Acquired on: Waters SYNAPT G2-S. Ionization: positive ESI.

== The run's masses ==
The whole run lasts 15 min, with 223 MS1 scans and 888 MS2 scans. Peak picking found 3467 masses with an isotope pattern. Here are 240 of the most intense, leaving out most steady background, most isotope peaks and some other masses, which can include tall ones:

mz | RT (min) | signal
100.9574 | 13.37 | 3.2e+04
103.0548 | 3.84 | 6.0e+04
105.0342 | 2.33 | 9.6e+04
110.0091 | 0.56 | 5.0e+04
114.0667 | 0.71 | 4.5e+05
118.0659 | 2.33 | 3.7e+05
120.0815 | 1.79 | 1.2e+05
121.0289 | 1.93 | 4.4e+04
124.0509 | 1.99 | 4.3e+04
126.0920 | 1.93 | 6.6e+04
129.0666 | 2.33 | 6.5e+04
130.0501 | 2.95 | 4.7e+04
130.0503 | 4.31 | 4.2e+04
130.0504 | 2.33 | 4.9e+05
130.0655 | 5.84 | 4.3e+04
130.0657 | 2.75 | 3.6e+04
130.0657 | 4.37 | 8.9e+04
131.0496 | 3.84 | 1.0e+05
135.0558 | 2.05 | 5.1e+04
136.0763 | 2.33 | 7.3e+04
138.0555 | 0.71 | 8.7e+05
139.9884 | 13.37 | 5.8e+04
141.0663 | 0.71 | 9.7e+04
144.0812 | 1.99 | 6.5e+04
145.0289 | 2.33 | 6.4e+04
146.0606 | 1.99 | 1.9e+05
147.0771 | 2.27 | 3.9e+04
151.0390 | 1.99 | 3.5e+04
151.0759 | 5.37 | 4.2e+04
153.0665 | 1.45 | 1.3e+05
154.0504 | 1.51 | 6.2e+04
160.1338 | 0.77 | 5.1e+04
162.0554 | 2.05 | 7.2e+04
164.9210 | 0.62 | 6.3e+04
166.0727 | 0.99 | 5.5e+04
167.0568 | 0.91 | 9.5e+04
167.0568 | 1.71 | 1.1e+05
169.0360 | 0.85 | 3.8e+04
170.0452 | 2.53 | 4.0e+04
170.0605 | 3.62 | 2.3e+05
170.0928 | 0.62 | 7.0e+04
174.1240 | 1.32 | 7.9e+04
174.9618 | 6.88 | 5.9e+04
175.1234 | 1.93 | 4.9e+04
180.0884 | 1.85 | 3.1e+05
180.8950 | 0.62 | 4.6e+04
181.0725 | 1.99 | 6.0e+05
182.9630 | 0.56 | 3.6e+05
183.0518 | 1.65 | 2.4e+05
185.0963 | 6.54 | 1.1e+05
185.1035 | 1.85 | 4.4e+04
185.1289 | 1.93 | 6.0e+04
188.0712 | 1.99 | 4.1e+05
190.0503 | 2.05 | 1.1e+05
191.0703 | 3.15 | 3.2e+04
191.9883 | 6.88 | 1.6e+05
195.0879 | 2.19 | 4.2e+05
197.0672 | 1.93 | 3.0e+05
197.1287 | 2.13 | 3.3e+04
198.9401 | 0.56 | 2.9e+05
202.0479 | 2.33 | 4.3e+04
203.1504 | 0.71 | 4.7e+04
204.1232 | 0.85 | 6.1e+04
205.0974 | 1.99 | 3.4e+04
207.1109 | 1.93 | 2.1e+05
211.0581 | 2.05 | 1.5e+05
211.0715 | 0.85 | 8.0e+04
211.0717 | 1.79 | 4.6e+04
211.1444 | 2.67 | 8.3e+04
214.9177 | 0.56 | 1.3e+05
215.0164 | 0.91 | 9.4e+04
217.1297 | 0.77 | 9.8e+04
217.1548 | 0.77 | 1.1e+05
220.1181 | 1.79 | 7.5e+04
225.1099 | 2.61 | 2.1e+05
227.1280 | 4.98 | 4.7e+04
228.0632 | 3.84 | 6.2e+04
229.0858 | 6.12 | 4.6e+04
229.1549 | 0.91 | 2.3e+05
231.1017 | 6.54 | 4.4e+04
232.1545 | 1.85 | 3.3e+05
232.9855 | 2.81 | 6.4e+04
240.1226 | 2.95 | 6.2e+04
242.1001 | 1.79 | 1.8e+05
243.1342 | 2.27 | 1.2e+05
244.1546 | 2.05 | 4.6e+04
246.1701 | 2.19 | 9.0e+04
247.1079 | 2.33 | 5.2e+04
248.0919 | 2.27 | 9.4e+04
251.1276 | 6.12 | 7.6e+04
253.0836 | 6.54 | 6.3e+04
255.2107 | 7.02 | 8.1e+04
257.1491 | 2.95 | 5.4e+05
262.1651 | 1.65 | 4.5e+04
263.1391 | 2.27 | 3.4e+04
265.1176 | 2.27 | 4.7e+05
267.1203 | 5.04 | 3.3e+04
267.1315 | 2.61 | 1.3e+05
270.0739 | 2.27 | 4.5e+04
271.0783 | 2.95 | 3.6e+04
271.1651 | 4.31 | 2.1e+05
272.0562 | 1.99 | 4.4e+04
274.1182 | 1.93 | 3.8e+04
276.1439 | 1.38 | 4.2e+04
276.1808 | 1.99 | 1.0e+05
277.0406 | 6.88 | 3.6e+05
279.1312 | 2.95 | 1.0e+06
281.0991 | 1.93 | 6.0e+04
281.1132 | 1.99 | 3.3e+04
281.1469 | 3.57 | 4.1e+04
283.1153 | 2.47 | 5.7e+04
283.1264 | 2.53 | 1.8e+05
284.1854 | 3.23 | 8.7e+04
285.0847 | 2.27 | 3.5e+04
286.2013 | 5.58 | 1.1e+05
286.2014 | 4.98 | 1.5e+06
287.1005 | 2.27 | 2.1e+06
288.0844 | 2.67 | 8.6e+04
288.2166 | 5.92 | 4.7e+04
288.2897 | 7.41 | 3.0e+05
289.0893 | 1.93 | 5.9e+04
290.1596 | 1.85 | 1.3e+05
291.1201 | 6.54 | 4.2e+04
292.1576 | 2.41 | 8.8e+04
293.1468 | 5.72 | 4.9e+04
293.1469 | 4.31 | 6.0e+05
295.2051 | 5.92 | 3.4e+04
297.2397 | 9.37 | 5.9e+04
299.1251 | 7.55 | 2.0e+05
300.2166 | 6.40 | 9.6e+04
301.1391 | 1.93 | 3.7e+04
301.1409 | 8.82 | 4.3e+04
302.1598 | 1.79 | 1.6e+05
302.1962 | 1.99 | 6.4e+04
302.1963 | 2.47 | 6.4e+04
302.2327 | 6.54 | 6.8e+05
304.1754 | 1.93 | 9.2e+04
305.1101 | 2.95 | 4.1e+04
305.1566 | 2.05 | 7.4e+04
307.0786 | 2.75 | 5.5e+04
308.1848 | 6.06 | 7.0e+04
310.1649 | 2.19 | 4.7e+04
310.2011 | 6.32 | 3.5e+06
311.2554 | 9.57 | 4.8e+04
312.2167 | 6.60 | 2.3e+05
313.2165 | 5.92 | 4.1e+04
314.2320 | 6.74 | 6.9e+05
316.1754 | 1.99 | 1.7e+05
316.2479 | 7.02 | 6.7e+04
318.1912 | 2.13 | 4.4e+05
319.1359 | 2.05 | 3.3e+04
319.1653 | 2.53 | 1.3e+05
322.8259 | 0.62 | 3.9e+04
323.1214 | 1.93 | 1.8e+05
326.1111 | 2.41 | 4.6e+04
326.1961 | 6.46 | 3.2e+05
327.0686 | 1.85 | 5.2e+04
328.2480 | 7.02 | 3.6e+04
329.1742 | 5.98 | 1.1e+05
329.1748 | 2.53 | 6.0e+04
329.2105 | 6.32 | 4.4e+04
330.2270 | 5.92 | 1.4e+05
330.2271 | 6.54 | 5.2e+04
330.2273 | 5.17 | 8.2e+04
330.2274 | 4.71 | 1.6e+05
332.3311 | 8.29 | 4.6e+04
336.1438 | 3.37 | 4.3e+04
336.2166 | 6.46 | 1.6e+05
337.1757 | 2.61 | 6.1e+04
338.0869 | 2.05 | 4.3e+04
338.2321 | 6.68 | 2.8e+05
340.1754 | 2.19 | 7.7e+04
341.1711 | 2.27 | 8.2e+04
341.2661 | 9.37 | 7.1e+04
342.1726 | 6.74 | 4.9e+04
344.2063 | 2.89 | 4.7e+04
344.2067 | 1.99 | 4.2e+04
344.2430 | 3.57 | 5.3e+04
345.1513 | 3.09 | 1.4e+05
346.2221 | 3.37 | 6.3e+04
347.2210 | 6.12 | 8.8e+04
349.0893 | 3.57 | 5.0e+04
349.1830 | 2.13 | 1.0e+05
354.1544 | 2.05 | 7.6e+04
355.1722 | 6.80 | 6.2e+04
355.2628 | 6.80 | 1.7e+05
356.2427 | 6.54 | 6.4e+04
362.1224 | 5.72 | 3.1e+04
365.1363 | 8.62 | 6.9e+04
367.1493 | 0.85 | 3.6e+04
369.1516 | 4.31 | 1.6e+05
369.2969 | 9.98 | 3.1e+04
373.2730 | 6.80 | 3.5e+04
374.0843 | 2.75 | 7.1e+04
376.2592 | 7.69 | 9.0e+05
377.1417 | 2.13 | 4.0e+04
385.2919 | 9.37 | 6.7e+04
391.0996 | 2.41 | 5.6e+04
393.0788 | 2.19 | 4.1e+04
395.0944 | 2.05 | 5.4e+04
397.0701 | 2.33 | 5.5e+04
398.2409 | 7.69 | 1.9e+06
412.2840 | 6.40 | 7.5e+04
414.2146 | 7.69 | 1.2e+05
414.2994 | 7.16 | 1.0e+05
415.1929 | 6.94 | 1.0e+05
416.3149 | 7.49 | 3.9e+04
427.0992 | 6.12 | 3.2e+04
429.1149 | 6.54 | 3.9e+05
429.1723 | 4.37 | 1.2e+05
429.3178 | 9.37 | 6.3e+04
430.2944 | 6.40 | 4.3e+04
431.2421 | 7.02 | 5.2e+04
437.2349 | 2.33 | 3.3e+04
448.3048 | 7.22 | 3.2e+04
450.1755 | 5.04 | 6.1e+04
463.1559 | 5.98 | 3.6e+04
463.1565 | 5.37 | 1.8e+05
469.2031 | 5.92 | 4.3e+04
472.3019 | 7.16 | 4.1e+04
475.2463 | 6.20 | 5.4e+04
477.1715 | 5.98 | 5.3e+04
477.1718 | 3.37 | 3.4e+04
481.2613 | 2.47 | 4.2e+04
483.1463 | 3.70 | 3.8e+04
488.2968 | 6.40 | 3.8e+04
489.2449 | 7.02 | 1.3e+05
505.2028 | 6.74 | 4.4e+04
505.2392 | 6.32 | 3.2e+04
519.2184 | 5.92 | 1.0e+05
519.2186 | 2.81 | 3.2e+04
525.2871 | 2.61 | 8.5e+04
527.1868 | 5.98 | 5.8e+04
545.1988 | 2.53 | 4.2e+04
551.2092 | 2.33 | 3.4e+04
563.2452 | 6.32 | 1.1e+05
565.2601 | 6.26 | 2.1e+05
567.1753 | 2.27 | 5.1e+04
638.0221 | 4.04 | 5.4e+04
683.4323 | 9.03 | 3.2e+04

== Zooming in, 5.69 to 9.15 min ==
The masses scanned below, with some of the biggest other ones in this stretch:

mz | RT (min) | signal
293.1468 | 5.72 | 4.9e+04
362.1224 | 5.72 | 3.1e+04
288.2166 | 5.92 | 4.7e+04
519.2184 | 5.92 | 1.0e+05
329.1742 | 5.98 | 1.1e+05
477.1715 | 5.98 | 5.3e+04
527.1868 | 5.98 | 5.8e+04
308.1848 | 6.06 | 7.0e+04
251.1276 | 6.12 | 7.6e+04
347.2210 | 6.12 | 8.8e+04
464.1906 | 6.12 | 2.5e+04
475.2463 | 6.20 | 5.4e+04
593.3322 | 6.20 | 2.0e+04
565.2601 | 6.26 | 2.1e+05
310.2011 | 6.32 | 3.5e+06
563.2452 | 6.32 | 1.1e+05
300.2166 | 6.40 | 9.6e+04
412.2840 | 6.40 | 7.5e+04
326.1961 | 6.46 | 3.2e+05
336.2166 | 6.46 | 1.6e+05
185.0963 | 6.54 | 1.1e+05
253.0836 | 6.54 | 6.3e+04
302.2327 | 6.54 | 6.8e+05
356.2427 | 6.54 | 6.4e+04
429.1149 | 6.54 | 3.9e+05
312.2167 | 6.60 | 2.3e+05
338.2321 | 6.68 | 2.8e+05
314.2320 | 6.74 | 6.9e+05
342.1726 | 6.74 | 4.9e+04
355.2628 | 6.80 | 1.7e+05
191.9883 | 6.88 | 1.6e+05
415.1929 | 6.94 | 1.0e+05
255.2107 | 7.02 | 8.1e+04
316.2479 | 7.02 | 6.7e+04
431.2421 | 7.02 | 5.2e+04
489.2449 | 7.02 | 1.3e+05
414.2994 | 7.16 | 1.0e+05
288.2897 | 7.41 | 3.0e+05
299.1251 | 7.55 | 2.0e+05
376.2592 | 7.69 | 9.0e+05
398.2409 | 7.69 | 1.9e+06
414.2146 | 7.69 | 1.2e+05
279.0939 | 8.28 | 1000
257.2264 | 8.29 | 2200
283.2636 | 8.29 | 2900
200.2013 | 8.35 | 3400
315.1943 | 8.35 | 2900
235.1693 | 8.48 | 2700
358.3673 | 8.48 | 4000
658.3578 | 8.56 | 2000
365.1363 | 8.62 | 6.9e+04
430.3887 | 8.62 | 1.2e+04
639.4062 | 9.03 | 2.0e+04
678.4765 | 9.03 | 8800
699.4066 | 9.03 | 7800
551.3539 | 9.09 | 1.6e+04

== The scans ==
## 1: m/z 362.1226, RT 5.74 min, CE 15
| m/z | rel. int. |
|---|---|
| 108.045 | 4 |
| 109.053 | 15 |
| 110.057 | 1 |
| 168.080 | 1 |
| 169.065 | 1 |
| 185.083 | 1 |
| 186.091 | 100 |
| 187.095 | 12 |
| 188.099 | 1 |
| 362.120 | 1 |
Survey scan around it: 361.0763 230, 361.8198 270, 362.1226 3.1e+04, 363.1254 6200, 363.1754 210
C18H20NO7+; most likely C18H19NO7 as [M+H]+. No structure assigned. Estimated probability 0.98.
Candidates for C18H19NO7 [M+H]+, with the chance of each: O=C(O)C1OC(Oc2ccc(Nc3ccccc3)cc2)C(O)C(O)C1O (in silico), p=0.19; none of these, p=0.81
Peaks: 362.120 C18H20NO7+ precursor; 186.091 C12H12NO+

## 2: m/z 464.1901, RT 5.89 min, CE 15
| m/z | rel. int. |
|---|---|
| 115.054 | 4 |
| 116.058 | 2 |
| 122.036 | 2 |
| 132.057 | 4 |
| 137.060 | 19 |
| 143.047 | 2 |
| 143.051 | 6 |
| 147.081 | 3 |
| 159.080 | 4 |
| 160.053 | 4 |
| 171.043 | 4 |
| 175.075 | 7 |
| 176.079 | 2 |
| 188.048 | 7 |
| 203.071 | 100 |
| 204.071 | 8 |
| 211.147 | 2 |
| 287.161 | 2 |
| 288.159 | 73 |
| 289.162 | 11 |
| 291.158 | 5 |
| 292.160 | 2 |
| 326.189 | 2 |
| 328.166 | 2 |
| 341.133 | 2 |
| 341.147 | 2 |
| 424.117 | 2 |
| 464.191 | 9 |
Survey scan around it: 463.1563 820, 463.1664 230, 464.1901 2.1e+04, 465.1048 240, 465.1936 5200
C23H30NO9+; most likely C23H29NO9 as [M+H]+. No structure assigned. Estimated probability 0.94.
Candidates for C23H29NO9 [M+H]+, with the chance of each: COc1cc(C=CC=CC(=O)N2CCCCC2)ccc1OC1OC(C(=O)O)C(O)C(O)C1O (in silico), p=0.21; COc1ccc(C=CC=CC(=O)N2CCCCC2)cc1OC1OC(C(=O)O)C(O)C(O)C1O (in silico), p=0.03; none of these, p=0.76
Peaks: 464.191 C23H30NO9+ precursor; 291.158 C17H23O4+; 288.159 C17H22NO3+; 203.071 C12H11O3+; 175.075 C11H11O2+; 171.043 C11H7O2+; 137.060 C8H9O2+

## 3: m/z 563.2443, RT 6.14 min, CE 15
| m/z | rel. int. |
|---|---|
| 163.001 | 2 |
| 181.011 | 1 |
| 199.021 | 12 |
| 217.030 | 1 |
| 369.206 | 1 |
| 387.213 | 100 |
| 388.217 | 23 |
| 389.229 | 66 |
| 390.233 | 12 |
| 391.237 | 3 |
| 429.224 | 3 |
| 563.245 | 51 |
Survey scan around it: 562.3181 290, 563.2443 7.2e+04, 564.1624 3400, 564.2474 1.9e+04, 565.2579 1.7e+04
C27H40NaO11+; most likely C27H40O11 as [M+Na]+. No structure assigned. Estimated probability 0.97.
Candidates for C27H40O11 [M+Na]+, with the chance of each: Tetrahydroaldosterone-3-glucuronide, CC12CCC(OC3OC(C(=O)O)C(O)C(O)C3O)CC1CCC1C2C2CC3(C(O)O2)C(C(=O)CO)CCC13, p=0.45; CC12CCC(O)CC1CCC1C2C(=O)CC2(C)C1CCC2(O)C(=O)COC1OC(C(=O)O)C(O)C(O)C1O, p=0.10; none of these, p=0.45
Peaks: 563.245 C27H40NaO11+ precursor; 387.213 C21H32NaO5+; 199.021 C6H8NaO6+

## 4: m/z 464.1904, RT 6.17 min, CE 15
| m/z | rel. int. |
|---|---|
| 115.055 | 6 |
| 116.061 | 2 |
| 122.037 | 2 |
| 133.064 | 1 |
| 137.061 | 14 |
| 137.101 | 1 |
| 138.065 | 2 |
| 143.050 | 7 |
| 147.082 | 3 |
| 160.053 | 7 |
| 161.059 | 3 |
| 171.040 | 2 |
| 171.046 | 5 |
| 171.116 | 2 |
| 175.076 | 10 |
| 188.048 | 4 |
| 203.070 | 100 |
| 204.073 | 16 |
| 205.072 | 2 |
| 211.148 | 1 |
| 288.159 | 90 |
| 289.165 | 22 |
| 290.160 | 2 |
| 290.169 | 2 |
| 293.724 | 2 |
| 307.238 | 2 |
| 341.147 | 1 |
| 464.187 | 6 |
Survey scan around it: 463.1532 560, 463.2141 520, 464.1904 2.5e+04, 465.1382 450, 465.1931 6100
C23H30NO9+; most likely C23H29NO9 as [M+H]+. No structure assigned. Estimated probability 0.95. Class: Organooxygen compounds.
Candidates for C23H29NO9 [M+H]+, with the chance of each: COc1cc(C=CC=CC(=O)N2CCCCC2)ccc1OC1OC(C(=O)O)C(O)C(O)C1O (in silico), p=0.21; COc1ccc(C=CC=CC(=O)N2CCCCC2)cc1OC1OC(C(=O)O)C(O)C(O)C1O (in silico), p=0.03; none of these, p=0.76
Peaks: 464.187 C23H30NO9+ precursor; 288.159 C17H22NO3+; 203.070 C12H11O3+; 175.076 C11H11O2+; 143.050 C10H7O+; 137.061 C8H9O2+; 115.055 C9H7+

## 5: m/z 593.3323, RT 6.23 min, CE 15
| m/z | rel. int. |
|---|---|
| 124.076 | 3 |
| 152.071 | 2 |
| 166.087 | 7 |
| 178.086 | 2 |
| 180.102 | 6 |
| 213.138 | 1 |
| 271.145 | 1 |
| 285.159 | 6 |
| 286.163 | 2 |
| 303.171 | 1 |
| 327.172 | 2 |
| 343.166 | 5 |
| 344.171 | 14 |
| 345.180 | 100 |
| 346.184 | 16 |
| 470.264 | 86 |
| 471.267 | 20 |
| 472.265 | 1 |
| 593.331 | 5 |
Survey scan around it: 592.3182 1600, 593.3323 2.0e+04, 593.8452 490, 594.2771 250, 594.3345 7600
C33H45N4O6+; most likely C33H44N4O6 as [M+H]+. No structure assigned. Estimated probability 0.98.
Candidates for C33H44N4O6 [M+H]+, with the chance of each: Urobilinogen, CCC1=C(C)C(Cc2[nH]c(Cc3[nH]c(CC4NC(=O)C(C)=C4CC)c(C)c3CCC(=O)O)c(CCC(=O)O)c2C)NC1=O, p=0.49; CCC1=C(C)C(Cc2[nH]c(Cc3[nH]c(CC4NC(=O)C(CC)=C4C)c(C)c3CCC(=O)O)c(CCC(=O)O)c2C)NC1=O, p=0.03; CCC=C(C)C(Cc1[nH]c(C=C2N=C(CC3NC(=O)C(C)=C3CC)C(C)=C2CCC(=O)O)c(CCC(=O)O)c1C)NC=O, p=0.03; none of these, p=0.45
Peaks: 593.331 C33H45N4O6+ precursor; 470.264 C26H36N3O5+; 343.166 C19H23N2O4+; 285.159 C17H21N2O2+; 180.102 C10H14NO2+; 166.087 C9H12NO2+

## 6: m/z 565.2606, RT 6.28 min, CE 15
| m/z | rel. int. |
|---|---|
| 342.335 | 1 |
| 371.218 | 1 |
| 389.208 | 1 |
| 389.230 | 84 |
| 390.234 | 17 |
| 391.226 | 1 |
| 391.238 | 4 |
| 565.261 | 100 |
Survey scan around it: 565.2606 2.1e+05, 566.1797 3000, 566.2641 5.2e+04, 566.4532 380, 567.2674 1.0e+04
C27H42NaO11+; most likely C27H42O11 as [M+Na]+. No structure assigned. Estimated probability 0.99. Class: Steroids and steroid derivatives.
Candidates for C27H42O11 [M+Na]+, with the chance of each: Cortolone-3-glucuronide, CC12CC(OC3OC(C(=O)O)C(O)C(O)C3O)CCC1CCC1C2C(=O)CC2(C)C1CCC2(O)C(O)CO, p=0.21; CC12CCC(O)CC1CCC1C2C(O)CC2(C)C1CCC2(O)C(=O)COC1OC(C(=O)O)C(O)C(O)C1O, p=0.11; CC12CCC(OC3OC(C(=O)O)C(O)C(O)C3O)CC1CCC1C2C(O)CC2(C)C1CCC2(O)C(=O)CO, p=0.08; CC12CC(=O)C(OC3OC(C(=O)O)C(O)C(O)C3O)CC1CCC1C2C(O)CC2(C)C1CCC2(O)CCO, p=0.05; none of these, p=0.55
Peaks: 565.261 C27H42NaO11+ precursor; 389.230 C21H34NaO5+

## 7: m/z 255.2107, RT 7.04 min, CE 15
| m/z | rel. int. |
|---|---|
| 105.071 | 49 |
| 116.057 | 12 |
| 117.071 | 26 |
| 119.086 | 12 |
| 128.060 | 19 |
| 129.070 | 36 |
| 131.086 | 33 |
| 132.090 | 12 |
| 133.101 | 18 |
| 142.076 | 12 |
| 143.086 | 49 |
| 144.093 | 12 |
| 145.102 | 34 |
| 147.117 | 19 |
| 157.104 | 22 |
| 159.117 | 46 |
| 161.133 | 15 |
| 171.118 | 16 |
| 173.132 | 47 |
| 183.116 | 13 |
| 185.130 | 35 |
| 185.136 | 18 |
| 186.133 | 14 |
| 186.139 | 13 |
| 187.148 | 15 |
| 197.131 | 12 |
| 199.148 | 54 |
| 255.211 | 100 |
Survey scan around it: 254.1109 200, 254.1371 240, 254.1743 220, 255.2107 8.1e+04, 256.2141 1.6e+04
Ion formula C19H27+; adduct and structure open. Estimated probability 0.97.
Peaks: 255.211 C19H27+ precursor; 199.148 C15H19+ (C4H8 lost); 187.148 C14H19+ (C5H8 lost); 183.116 C14H15+ (C5H12 lost); 173.132 C13H17+ (C6H10 lost); 171.118 C13H15+ (C6H12 lost); 161.133 C12H17+ (C7H10 lost); 159.117 C12H15+ (C7H12 lost); 147.117 C11H15+; 145.102 C11H13+; 143.086 C11H11+; 133.101 C10H13+; 131.086 C10H11+; 129.070 C10H9+; 119.086 C9H11+; 117.071 C9H9+; 105.071 C8H9+

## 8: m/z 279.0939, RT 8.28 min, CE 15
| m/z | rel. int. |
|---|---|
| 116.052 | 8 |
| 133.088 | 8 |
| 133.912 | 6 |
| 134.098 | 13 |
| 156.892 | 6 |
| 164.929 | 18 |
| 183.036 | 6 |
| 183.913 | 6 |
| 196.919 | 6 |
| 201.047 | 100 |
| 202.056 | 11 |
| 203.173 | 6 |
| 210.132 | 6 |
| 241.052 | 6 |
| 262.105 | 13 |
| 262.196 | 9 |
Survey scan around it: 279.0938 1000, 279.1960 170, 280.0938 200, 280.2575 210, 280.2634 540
[M+H]+ of C18H15OP; best candidate, uncertain: Triphenylphosphine oxide, O=P(c1ccccc1)(c1ccccc1)c1ccccc1. Estimated probability 0.54. Class: Benzene and substituted derivatives. The spectrum may be mixed.
Candidates for C18H15OP [M+H]+, with the chance of each: Triphenylphosphine oxide, O=P(c1ccccc1)(c1ccccc1)c1ccccc1, p=0.54; 2-diphenylphosphanylphenol, Oc1ccccc1P(c1ccccc1)c1ccccc1, p=0.04; 4-diphenylphosphanylphenol, Oc1ccc(P(c2ccccc2)c2ccccc2)cc1, p=0.03; none of these, p=0.39
Peaks: 201.047 C12H10OP+ (C6H6 lost)

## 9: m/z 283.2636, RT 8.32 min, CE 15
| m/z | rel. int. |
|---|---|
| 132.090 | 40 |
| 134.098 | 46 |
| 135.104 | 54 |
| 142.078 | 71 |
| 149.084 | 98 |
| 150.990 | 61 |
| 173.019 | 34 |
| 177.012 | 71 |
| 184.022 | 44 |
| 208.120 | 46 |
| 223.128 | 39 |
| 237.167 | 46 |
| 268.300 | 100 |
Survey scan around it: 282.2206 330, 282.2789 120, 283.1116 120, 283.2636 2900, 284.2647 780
Ion formula C18H35O2+; adduct and structure open. May be an in-source fragment. Much of the strong signal is not assigned to this ion.

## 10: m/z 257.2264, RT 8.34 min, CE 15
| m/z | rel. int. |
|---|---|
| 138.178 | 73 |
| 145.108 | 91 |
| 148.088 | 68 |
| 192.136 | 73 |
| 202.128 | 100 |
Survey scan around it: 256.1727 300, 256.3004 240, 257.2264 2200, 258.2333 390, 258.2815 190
Ion formula probably C19H29+. This scan alone may not settle the call. Much of the strong signal is not assigned to this ion.

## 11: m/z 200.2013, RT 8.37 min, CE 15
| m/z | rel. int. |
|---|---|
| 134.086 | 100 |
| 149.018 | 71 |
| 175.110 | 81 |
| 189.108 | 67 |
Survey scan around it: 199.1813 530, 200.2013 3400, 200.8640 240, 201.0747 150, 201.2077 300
Ion formula probably C12H26NO+. This scan alone may not settle the call. Much of the strong signal is not assigned to this ion.

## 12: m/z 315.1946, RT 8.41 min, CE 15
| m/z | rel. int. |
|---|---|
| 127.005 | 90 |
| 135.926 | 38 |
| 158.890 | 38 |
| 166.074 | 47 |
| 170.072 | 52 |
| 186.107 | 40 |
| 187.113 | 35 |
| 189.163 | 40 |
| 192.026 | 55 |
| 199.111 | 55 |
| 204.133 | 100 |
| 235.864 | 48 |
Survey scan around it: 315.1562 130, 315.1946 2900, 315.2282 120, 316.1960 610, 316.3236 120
Ion formula C20H27O3+; adduct and structure open. This scan alone may not settle the call. Much of the strong signal is not assigned to this ion.

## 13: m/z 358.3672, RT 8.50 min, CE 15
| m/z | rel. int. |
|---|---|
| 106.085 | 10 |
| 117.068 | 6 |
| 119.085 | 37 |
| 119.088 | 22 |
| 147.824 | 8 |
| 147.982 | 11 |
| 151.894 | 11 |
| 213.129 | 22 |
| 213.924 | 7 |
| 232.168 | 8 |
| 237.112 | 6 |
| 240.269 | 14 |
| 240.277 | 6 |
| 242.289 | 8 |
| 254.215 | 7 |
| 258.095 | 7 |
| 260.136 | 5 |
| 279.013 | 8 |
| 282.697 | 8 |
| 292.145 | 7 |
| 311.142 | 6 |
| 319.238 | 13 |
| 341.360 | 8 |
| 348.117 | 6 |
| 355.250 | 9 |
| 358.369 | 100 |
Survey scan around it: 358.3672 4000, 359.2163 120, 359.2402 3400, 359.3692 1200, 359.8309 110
Ion formula probably C22H48NO2+. This scan alone may not settle the call.

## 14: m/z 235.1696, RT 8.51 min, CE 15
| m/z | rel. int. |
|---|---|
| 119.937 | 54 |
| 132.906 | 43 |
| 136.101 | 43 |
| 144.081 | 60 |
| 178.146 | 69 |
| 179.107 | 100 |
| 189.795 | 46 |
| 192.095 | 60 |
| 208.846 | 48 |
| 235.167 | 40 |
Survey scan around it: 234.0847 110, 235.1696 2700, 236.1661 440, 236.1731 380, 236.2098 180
Ion formula probably C15H23O2+. Much of the strong signal is not assigned to this ion.

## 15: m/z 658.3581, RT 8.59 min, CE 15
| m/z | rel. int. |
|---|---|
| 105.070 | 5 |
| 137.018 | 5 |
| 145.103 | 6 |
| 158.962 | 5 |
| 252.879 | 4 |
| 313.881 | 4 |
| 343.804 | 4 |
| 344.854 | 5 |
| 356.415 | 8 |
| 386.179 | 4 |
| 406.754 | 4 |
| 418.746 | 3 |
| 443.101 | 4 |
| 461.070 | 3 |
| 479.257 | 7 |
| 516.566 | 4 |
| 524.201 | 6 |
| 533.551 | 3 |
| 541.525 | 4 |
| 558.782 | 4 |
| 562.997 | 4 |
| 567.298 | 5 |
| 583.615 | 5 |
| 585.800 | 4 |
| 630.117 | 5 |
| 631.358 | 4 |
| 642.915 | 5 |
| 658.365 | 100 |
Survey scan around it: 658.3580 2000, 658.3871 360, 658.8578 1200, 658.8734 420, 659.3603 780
Precursor loses C3H9NO2 to 567.298. Low-mass fragments fit 105.070 C8H9+. The spectrum may be mixed.

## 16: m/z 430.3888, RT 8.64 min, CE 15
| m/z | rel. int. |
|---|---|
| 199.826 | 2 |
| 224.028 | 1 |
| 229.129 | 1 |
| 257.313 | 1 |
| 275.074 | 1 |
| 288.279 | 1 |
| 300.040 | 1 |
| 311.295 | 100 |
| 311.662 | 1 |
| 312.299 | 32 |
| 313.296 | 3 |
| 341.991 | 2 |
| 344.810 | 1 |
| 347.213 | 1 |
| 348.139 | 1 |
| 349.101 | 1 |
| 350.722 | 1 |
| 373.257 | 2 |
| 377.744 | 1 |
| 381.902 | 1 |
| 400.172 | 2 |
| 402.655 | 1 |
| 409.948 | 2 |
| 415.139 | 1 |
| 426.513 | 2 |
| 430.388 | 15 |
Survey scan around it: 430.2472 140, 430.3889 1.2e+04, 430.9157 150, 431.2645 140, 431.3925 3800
Ion formula probably C25H52NO4+. This scan alone may not settle the call. Estimated probability 0.79.
Peaks: 430.388 C25H52NO4+ precursor; 311.295 C20H39O2+

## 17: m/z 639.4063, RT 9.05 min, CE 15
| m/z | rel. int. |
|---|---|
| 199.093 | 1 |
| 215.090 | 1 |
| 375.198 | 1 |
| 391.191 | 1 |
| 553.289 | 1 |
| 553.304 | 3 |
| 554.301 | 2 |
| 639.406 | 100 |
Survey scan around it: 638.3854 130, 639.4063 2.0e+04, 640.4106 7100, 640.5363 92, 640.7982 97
Ion formula probably C35H59O10+. This scan alone may not settle the call.

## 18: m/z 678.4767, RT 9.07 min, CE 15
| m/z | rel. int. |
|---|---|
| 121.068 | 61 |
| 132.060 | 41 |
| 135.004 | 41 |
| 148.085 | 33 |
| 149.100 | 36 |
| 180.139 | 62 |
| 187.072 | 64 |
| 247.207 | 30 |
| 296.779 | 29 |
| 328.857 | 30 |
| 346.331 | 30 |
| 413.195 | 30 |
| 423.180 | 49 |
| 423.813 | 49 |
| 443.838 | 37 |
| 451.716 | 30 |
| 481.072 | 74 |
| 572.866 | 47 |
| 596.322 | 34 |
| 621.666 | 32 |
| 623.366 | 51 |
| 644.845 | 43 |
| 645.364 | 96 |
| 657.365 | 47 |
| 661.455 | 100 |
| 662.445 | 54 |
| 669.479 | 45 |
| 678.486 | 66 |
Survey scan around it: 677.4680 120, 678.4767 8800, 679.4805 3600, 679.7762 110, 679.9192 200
Ion formula C35H68NO11+; adduct and structure open. This scan alone may not settle the call. Much of the strong signal is not assigned to this ion.

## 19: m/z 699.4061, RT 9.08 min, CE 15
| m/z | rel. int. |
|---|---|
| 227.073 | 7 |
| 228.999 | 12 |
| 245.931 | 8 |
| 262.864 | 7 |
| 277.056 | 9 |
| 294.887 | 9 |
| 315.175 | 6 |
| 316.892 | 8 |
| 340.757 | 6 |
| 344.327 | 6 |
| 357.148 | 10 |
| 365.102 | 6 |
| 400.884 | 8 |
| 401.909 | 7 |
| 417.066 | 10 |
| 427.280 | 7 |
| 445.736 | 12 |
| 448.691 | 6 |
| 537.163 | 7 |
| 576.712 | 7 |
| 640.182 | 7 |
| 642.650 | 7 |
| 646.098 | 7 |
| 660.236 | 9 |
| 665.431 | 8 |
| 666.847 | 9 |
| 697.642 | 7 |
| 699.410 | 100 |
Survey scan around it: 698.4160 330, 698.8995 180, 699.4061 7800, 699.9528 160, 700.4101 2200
Comes out with scan 18, and together they fit one molecule, C35H64O11, as [M+NH4]+ there and [M+K]+ here. That would make the ion C35H64KO11+.

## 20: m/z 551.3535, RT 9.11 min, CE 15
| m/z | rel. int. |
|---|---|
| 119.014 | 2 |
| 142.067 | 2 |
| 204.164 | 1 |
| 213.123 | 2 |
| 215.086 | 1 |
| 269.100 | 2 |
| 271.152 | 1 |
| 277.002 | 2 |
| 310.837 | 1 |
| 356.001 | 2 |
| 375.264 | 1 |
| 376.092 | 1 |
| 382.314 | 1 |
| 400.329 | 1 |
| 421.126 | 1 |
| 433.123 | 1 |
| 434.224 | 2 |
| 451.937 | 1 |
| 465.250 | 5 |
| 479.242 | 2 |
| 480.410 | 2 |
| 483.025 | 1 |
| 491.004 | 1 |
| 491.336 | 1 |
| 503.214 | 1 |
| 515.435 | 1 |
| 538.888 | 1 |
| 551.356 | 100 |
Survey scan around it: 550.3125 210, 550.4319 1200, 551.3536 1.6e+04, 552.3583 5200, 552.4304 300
Ion formula C29H52NaO8+; adduct and structure open. This scan alone may not settle the call.

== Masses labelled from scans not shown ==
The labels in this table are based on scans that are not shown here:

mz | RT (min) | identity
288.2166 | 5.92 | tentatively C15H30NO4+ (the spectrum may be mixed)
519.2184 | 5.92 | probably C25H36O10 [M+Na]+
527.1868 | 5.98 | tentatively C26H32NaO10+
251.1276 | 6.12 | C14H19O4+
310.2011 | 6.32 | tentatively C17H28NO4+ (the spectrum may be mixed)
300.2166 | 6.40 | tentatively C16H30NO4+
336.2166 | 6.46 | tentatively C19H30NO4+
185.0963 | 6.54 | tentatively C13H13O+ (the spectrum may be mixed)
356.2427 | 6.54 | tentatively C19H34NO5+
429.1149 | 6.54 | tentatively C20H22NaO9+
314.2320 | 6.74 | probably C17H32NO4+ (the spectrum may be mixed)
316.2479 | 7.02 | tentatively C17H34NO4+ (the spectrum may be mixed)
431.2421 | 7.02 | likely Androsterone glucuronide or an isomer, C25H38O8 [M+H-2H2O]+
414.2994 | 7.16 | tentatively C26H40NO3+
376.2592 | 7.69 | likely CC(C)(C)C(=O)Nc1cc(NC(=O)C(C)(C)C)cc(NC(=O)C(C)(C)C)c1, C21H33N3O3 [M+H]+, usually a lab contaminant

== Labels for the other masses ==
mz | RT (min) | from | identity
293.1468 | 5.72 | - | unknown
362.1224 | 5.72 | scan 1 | probably C18H19NO7 [M+H]+
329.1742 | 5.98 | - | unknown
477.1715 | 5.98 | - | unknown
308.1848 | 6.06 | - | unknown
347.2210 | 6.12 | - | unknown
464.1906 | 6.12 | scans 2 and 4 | probably C23H29NO9 [M+H]+
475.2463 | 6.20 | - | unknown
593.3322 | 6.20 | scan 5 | probably C33H44N4O6 [M+H]+
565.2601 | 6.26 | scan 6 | probably C27H42O11 [M+Na]+
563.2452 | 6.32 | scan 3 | probably C27H40O11 [M+Na]+
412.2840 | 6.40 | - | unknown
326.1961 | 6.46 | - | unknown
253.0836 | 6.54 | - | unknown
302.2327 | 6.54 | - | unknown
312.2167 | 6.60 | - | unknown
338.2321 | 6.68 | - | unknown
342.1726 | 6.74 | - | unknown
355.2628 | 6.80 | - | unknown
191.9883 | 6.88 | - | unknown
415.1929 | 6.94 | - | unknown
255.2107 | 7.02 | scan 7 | C19H27+
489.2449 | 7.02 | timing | probably [M+Na]+ of the molecule that gives 431.2421 (likely Androsterone glucuronide or an isomer)
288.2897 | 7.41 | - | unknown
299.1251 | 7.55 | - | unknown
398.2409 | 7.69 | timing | probably [M+Na]+ of the molecule that gives 376.2592 (C21H33N3O3), usually a lab contaminant
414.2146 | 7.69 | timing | probably [M+K]+ of the molecule that gives 376.2592 (C21H33N3O3), usually a lab contaminant
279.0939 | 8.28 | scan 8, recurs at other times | tentatively Triphenylphosphine oxide, C18H15OP [M+H]+ (the spectrum may be mixed), usually a lab contaminant (perhaps background, or a peak's tail)
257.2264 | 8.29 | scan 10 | tentatively C19H29+ (the spectrum may be mixed)
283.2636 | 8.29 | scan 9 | probably C18H35O2+ (the spectrum may be mixed)
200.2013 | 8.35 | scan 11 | tentatively C12H26NO+ (the spectrum may be mixed)
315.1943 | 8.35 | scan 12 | probably C20H27O3+ (the spectrum may be mixed)
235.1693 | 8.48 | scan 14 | tentatively C15H23O2+ (the spectrum may be mixed)
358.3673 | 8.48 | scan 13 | tentatively C22H48NO2+
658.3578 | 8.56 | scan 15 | unknown
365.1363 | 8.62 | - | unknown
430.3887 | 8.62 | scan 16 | tentatively C25H52NO4+
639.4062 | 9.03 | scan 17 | tentatively C35H59O10+, in a PEG-type series, so probably a contaminant
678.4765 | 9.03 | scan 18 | probably C35H68NO11+ (the spectrum may be mixed)
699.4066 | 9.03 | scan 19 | tentatively C35H64KO11+
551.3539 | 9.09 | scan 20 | probably C29H52NaO8+, in a PEG-type series, so probably a contaminant

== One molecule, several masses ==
- At 7.02 min, 2 masses probably come from one molecule, likely Androsterone glucuronide or an isomer (C25H38O8): 431.2421 [M+H-2H2O]+ and 489.2449 [M+Na]+.
- At 7.69 min, 3 masses probably come from one molecule, likely CC(C)(C)C(=O)Nc1cc(NC(=O)C(C)(C)C)cc(NC(=O)C(C)(C)C)c1 (C21H33N3O3), usually a lab contaminant: 376.2592 [M+H]+, 398.2409 [M+Na]+ and 414.2146 [M+K]+.